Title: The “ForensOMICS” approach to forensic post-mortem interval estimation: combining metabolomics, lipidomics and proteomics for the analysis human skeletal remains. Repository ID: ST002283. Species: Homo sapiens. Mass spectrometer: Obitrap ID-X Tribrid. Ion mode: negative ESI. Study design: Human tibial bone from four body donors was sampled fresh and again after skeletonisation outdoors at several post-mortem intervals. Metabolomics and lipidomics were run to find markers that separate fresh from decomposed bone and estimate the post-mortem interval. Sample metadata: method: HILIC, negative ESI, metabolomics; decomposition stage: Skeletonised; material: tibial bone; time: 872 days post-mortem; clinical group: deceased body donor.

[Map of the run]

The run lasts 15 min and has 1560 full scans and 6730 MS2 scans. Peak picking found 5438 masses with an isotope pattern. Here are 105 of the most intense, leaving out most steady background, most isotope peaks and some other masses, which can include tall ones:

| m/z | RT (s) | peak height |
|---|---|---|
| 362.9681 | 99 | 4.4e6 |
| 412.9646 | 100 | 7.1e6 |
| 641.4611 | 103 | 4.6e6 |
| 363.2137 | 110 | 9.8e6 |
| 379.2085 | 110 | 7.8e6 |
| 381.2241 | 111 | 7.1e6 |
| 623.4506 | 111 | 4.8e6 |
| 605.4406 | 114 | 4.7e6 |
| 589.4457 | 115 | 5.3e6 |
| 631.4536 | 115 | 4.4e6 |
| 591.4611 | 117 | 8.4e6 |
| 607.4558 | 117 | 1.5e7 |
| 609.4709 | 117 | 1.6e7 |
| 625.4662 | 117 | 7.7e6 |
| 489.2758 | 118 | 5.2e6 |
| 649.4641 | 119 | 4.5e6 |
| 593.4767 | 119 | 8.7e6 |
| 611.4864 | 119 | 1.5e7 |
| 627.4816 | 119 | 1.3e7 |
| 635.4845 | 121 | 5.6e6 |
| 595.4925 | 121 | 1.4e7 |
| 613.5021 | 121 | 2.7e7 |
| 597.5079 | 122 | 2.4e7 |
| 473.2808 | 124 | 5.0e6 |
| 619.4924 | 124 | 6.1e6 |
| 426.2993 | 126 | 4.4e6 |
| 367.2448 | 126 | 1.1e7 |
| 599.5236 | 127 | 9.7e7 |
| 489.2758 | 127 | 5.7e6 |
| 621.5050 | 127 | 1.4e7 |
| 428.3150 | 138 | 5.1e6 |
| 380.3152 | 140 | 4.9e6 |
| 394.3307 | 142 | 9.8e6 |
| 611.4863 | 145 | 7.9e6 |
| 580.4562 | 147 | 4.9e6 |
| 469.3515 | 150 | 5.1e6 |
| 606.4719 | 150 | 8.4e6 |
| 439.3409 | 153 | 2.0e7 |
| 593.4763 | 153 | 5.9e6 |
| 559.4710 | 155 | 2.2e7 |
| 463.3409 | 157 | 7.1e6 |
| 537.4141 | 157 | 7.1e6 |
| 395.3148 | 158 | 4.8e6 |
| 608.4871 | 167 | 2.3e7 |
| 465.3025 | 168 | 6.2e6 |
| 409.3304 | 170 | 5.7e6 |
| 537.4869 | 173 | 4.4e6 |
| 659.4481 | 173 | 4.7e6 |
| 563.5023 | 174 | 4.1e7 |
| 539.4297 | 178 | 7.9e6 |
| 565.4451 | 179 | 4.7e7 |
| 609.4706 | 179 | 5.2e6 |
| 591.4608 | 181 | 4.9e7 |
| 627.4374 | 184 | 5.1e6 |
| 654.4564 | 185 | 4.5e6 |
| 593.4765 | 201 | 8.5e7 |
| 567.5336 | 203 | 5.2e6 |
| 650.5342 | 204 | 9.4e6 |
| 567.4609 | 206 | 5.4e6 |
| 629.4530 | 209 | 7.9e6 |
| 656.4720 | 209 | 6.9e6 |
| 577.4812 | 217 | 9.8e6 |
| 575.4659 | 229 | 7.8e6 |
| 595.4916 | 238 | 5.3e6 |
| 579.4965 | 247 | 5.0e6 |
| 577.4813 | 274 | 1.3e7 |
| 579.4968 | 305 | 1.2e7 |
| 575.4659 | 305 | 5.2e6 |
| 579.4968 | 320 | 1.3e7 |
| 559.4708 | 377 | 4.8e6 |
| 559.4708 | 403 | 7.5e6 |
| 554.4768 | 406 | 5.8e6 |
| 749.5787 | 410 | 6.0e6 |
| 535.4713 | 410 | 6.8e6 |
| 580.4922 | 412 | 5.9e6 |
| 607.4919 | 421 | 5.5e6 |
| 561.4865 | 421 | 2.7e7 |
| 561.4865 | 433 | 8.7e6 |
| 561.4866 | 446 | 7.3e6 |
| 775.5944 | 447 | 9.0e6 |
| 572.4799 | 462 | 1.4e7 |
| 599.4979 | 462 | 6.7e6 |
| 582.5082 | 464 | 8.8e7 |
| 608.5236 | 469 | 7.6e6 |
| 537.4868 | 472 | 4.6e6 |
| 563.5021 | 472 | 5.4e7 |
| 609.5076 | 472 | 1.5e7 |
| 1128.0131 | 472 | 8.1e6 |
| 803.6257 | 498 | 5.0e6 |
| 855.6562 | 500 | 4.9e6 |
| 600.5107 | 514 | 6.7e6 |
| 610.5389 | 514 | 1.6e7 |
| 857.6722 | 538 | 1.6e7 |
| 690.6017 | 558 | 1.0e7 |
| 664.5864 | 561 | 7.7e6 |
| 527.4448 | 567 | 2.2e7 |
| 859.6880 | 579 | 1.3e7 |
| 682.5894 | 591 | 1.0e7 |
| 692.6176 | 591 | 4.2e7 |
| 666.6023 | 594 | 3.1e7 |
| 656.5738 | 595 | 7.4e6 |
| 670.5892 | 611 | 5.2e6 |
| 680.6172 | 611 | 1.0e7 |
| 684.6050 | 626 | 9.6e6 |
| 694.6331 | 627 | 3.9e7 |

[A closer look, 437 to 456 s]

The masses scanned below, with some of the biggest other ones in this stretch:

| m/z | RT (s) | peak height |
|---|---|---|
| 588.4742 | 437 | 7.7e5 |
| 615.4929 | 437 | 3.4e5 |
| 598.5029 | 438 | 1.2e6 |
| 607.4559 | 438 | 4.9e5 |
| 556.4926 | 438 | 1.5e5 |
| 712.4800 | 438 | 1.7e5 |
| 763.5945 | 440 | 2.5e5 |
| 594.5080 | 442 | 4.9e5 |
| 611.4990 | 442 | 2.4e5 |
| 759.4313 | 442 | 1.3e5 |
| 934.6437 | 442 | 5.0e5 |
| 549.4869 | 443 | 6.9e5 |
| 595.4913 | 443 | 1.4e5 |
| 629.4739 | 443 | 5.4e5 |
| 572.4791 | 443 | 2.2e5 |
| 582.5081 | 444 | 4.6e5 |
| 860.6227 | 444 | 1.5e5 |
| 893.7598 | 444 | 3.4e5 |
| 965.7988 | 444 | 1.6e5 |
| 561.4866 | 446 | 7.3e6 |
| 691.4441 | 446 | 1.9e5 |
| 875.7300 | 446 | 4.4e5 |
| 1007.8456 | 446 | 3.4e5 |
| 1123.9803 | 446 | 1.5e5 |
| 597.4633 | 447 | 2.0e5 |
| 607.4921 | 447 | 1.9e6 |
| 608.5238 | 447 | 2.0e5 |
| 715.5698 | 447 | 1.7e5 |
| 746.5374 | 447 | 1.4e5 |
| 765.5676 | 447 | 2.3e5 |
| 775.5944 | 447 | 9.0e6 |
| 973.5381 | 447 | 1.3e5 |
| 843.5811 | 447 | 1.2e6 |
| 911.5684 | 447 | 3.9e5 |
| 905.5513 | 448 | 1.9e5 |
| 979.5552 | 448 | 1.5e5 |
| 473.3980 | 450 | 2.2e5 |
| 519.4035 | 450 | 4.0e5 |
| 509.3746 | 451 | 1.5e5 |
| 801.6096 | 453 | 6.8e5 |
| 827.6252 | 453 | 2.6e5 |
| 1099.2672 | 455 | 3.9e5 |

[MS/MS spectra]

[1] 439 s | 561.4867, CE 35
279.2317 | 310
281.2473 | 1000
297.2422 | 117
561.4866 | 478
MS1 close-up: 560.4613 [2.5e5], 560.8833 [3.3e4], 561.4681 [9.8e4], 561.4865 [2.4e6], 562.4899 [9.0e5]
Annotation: Composition C36H65O4-; not identified further.
Peak assignments:
  279.2317 C18H31O2-
  281.2473 C18H33O2-
  297.2422 C18H33O3-
  561.4866 C36H65O4- (precursor)

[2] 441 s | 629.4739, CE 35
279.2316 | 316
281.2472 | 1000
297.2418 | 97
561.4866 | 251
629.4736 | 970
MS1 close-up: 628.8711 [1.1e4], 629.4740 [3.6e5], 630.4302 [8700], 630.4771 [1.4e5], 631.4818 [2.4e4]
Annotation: Composition C37H66NaO6-; not identified further. This ion alone may not settle the call.

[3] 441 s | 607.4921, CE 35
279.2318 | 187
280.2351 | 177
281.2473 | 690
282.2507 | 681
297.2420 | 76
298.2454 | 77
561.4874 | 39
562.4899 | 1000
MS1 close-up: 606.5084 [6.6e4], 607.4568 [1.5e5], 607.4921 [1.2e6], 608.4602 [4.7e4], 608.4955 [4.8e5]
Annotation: Comes out with scan 1, and together they fit one molecule, C36H66O4, as [M-H]- there and [M+HCOO]- here. So this ion is probably C37H67O6-.
Peak assignments:
  279.2318 C18H31O2-
  281.2473 C18H33O2-
  297.2420 C18H33O3-

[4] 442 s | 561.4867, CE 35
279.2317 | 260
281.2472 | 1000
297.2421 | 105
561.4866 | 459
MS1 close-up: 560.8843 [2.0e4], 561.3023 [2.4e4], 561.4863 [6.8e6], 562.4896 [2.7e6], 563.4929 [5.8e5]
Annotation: Composition C36H65O4-; not identified further. Likely class: Fatty Acyls.
Peak assignments:
  279.2317 C18H31O2-
  281.2472 C18H33O2-
  297.2421 C18H33O3-
  561.4866 C36H65O4- (precursor)

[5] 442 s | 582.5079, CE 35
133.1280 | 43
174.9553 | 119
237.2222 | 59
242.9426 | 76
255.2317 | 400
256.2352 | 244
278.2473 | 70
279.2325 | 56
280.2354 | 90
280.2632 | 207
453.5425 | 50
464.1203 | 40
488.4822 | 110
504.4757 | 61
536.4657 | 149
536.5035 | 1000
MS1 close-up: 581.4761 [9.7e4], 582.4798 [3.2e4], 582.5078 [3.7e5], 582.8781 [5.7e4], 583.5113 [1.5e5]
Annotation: Composition C35H68NO5-; not identified further.
Peak assignments:
  237.2222 C16H29O-
  255.2317 C16H31O2-
  278.2473 C18H32NO-
  279.2325 C18H31O2-
  280.2632 C18H34NO-
  488.4822 C33H62NO- loss of C2H6O4
  504.4757 C33H62NO2- loss of C2H6O3
  536.4657 C33H62NO4- loss of C2H6O
  536.5035 C34H66NO3- loss of CH2O2

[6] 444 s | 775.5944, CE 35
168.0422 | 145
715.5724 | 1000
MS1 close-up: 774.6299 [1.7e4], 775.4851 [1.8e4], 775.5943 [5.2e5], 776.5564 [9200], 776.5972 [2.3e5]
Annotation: [M+HCOO]- of SM 36:1;O2, C41H83N2O6P.
Peak assignments:
  168.0422 C4H11NO4P-
  715.5724 C40H80N2O6P- loss of C2H4O2

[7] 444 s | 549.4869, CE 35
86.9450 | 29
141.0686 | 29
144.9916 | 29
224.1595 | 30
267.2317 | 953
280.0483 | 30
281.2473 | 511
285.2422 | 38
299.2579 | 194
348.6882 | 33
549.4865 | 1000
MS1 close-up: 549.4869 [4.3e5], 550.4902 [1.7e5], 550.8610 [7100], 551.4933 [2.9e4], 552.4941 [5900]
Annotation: Composition C35H65O4-; not identified further.
Peak assignments:
  267.2317 C17H31O2-
  281.2473 C18H33O2-
  285.2422 C17H33O3-
  299.2579 C18H35O3-
  549.4865 C35H65O4- (precursor)

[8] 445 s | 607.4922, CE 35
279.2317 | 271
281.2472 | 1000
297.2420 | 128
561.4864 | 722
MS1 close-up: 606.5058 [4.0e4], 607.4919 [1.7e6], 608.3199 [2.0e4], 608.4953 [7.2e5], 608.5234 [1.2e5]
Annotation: Appears at about the same time as scan 1, and the two masses fit one molecule, C36H66O4, as [M-H]- there and [M+HCOO]- here. The ion is then C37H67O6-.
Peak assignments:
  279.2317 C18H31O2-
  281.2472 C18H33O2-
  297.2420 C18H33O3-
  561.4864 C36H65O4- loss of CH2O2

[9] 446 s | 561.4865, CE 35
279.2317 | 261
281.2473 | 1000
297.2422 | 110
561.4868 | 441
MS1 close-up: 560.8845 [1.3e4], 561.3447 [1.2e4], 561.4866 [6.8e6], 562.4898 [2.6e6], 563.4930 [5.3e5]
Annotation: Composition C36H65O4-; not identified further. Likely class: Fatty Acyls.
Peak assignments:
  279.2317 C18H31O2-
  281.2473 C18H33O2-
  297.2422 C18H33O3-
  561.4868 C36H65O4- (precursor)

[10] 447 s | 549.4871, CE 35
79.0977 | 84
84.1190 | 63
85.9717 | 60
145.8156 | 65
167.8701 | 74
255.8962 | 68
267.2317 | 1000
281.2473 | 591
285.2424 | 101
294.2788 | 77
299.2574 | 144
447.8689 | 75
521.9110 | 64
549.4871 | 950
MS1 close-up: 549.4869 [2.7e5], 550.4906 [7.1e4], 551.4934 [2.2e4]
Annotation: Composition C35H65O4-; not identified further.
Peak assignments:
  267.2317 C17H31O2-
  281.2473 C18H33O2-
  285.2424 C17H33O3-
  299.2574 C18H35O3-
  549.4871 C35H65O4- (precursor)

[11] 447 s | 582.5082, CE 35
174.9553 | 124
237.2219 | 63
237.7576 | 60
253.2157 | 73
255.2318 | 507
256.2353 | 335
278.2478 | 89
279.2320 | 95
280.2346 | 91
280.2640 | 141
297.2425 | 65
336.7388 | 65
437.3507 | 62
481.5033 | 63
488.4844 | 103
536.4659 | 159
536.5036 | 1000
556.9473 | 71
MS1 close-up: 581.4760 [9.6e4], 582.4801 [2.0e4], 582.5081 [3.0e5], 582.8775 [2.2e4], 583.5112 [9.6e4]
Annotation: Composition C35H68NO5-; not identified further.
Peak assignments:
  237.2219 C16H29O-
  253.2157 C16H29O2-
  255.2318 C16H31O2-
  278.2478 C18H32NO-
  279.2320 C18H31O2-
  280.2640 C18H34NO-
  297.2425 C18H33O3-
  488.4844 C33H62NO- loss of C2H6O4
  536.4659 C33H62NO4- loss of C2H6O
  536.5036 C34H66NO3- loss of CH2O2

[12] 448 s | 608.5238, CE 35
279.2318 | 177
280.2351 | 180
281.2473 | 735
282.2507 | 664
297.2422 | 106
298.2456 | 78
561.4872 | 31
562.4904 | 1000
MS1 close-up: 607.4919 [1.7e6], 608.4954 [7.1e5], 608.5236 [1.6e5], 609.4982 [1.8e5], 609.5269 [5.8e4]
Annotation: Best ion formula, uncertain: C37H70NO5-. The spectrum may be mixed.
Peak assignments:
  279.2318 C18H31O2-
  281.2473 C18H33O2-
  297.2422 C18H33O3-

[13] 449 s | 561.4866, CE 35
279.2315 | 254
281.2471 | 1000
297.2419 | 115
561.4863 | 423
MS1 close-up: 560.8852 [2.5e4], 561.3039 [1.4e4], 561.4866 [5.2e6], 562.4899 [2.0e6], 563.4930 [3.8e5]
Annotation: Composition C36H65O4-; not identified further.
Peak assignments:
  279.2315 C18H31O2-
  281.2471 C18H33O2-
  297.2419 C18H33O3-
  561.4863 C36H65O4- (precursor)

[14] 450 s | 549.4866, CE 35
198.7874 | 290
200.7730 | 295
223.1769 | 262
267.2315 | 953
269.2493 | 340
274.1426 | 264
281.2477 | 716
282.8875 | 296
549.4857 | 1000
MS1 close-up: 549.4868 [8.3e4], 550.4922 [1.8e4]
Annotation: Likely formula C35H66O4 ([M-H]-, ion C35H65O4-).
Peak assignments:
  267.2315 C17H31O2-
  269.2493 C17H33O2-
  281.2477 C18H33O2-
  549.4857 C35H65O4- (precursor)
Chance of each structure for C35H66O4 [M-H]-:
  9% 5-[(Z)-heptadec-10-enoyl]oxyoctadecanoic acid, CCCCCCC=CCCCCCCCCC(=O)OC(CCCCCCCCCCCCC)CCCC(=O)O
  8% 3-[(Z)-heptadec-10-enoyl]oxyoctadecanoic acid, CCCCCCC=CCCCCCCCCC(=O)OC(CCCCCCCCCCCCCCC)CC(=O)O
  8% 8-[(Z)-heptadec-10-enoyl]oxyoctadecanoic acid, CCCCCCC=CCCCCCCCCC(=O)OC(CCCCCCCCCC)CCCCCCC(=O)O
  8% 4-[(Z)-heptadec-10-enoyl]oxyoctadecanoic acid, CCCCCCC=CCCCCCCCCC(=O)OC(CCCCCCCCCCCCCC)CCC(=O)O
  8% 9-[(Z)-heptadec-10-enoyl]oxyoctadecanoic acid, CCCCCCC=CCCCCCCCCC(=O)OC(CCCCCCCCC)CCCCCCCC(=O)O
  59% not listed

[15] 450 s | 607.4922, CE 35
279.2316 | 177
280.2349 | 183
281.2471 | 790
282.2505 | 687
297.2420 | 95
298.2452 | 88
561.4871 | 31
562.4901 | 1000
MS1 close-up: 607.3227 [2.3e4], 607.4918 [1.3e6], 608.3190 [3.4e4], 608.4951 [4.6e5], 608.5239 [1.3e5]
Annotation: Comes out with scan 1, and together they fit one molecule, C36H66O4, as [M-H]- there and [M+HCOO]- here. That would make the ion C37H67O6-.
Peak assignments:
  279.2316 C18H31O2-
  281.2471 C18H33O2-
  297.2420 C18H33O3-

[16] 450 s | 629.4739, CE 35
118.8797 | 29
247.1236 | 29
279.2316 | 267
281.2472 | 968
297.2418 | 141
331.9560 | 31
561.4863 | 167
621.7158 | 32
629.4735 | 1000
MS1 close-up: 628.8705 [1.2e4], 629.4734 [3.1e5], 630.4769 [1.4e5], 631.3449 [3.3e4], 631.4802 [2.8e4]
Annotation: Composition C37H66NaO6-; not identified further. This ion alone may not settle the call.

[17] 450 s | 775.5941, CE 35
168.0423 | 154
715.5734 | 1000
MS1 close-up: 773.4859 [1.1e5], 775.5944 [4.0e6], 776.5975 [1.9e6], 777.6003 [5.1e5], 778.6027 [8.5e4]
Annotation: [M+HCOO]- of SM 36:1;O2, C41H83N2O6P.
Peak assignments:
  168.0423 C4H11NO4P-
  715.5734 C40H80N2O6P- loss of C2H4O2

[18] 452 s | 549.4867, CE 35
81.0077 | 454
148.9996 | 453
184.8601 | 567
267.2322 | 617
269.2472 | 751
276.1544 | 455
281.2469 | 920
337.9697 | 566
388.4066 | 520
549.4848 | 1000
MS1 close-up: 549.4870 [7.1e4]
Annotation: Likely formula C35H66O4 ([M-H]-, ion C35H65O4-).
Peak assignments:
  267.2322 C17H31O2-
  269.2472 C17H33O2-
  281.2469 C18H33O2-
  549.4848 C35H65O4- (precursor)
Chance of each structure for C35H66O4 [M-H]-:
  10% 5-[(Z)-octadec-9-enoyl]oxyheptadecanoic acid, CCCCCCCCC=CCCCCCCCC(=O)OC(CCCCCCCCCCCC)CCCC(=O)O
  10% 4-[(Z)-octadec-9-enoyl]oxyheptadecanoic acid, CCCCCCCCC=CCCCCCCCC(=O)OC(CCCCCCCCCCCCC)CCC(=O)O
  8% 9-[(Z)-octadec-9-enoyl]oxyheptadecanoic acid, CCCCCCCCC=CCCCCCCCC(=O)OC(CCCCCCCC)CCCCCCCC(=O)O
  7% 8-[(Z)-octadec-9-enoyl]oxyheptadecanoic acid, CCCCCCCCC=CCCCCCCCC(=O)OC(CCCCCCCCC)CCCCCCC(=O)O
  7% 10-[(Z)-octadec-9-enoyl]oxyheptadecanoic acid, CCCCCCCCC=CCCCCCCCC(=O)OC(CCCCCCC)CCCCCCCCC(=O)O
  58% not listed

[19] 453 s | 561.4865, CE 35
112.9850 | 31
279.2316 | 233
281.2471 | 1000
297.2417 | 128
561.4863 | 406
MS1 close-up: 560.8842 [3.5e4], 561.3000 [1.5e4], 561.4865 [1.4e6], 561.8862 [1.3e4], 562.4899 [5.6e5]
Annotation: Composition C36H65O4-; not identified further.
Peak assignments:
  279.2316 C18H31O2-
  281.2471 C18H33O2-
  297.2417 C18H33O3-
  561.4863 C36H65O4- (precursor)

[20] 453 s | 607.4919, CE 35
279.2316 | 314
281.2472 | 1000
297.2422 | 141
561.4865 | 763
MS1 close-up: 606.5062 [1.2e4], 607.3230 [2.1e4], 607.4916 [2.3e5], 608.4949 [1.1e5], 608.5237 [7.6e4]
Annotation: This mass peaks at the same time as that of scan 1, and the two masses fit one molecule, C36H66O4, as [M-H]- there and [M+HCOO]- here. The ion is then C37H67O6-.
Peak assignments:
  279.2316 C18H31O2-
  281.2472 C18H33O2-
  297.2422 C18H33O3-
  561.4865 C36H65O4- loss of CH2O2

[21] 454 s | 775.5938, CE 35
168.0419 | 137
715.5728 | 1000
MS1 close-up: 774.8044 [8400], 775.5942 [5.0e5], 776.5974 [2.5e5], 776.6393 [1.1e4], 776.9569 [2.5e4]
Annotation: [M+HCOO]- of SM 36:1;O2, C41H83N2O6P.
Peak assignments:
  168.0419 C4H11NO4P-
  715.5728 C40H80N2O6P- loss of C2H4O2

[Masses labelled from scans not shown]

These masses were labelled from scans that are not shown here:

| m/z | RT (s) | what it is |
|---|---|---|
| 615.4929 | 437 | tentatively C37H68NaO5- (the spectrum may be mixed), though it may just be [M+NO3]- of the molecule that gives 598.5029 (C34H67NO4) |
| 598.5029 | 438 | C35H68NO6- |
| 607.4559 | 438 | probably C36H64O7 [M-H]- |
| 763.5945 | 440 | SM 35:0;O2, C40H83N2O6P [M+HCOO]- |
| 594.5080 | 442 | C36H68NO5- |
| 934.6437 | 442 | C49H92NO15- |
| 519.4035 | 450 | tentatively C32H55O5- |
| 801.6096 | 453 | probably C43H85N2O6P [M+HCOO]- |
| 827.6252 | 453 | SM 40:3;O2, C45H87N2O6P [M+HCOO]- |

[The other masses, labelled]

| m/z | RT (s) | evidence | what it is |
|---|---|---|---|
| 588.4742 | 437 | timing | probably [M+Cl]- of the molecule that gives 598.5029 (C34H67NO4) |
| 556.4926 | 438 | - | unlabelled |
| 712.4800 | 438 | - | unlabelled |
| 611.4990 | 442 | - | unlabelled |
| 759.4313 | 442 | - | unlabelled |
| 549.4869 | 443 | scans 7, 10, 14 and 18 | probably C35H66O4 [M-H]- |
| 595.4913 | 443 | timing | probably [M+HCOO]- of the molecule that gives 549.4869 (C35H66O4) |
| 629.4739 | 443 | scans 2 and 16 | probably C37H66NaO6- |
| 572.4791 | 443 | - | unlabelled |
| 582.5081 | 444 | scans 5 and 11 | C35H68NO5- |
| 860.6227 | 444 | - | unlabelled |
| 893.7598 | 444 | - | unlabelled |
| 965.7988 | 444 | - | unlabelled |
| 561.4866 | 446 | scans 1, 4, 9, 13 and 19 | C36H65O4-, which with 607.4921, 597.4633 and 1123.9803 fits [M-H]- of C36H66O4 |
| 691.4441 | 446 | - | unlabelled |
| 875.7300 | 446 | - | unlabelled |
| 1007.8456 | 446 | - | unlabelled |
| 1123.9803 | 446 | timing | probably [2M-H]- of the molecule that gives 561.4866 (C36H66O4) |
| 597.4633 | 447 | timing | probably [M+Cl]- of the molecule that gives 561.4866 (C36H66O4) |
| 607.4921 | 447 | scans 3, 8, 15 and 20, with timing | probably [M+HCOO]- of the molecule that gives 561.4866 (C36H66O4) |
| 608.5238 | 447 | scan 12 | tentatively C37H70NO5- (the spectrum may be mixed) |
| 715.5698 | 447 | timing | probably an in-source fragment of the molecule that gives 775.5944 (SM 36:1;O2) |
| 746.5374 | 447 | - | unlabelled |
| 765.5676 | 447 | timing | probably [M+Cl]- of the molecule that gives 775.5944 (SM 36:1;O2) |
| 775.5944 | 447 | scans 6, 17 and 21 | SM 36:1;O2, C41H83N2O6P [M+HCOO]- |
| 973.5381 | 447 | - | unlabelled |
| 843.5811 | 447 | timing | probably [M+HCOO+HCOONa]- of the molecule that gives 775.5944 (SM 36:1;O2) |
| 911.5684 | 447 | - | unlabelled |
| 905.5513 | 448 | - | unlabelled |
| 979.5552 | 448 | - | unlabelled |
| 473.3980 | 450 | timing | probably [M-H]- of the molecule that gives 519.4035 (tentatively C31H54O3) |
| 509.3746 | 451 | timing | probably [M+Cl]- of the molecule that gives 519.4035 (tentatively C31H54O3) |
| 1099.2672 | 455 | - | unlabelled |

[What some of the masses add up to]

- At 438 s, 2 masses probably come from one molecule, C34H67NO4: 598.5029 [M+HCOO]- and 588.4742 [M+Cl]-.
- At 443 s, 2 masses probably come from one molecule, C35H66O4: 549.4869 [M-H]- and 595.4913 [M+HCOO]-.
- At 446 s, 4 masses probably come from one molecule, C36H66O4: 561.4866 [M-H]-, 607.4921 [M+HCOO]-, 597.4633 [M+Cl]- and 1123.9803 [2M-H]-.
- At 447 s, 4 masses probably come from one molecule, SM 36:1;O2 (C41H83N2O6P): 775.5944 [M+HCOO]-, 765.5676 [M+Cl]-, 843.5811 [M+HCOO+HCOONa]- and 715.5698 fragment.
- At 450 s, 3 masses probably come from one molecule, C31H54O3: 519.4035 [M+HCOO]-, 473.3980 [M-H]- and 509.3746 [M+Cl]-.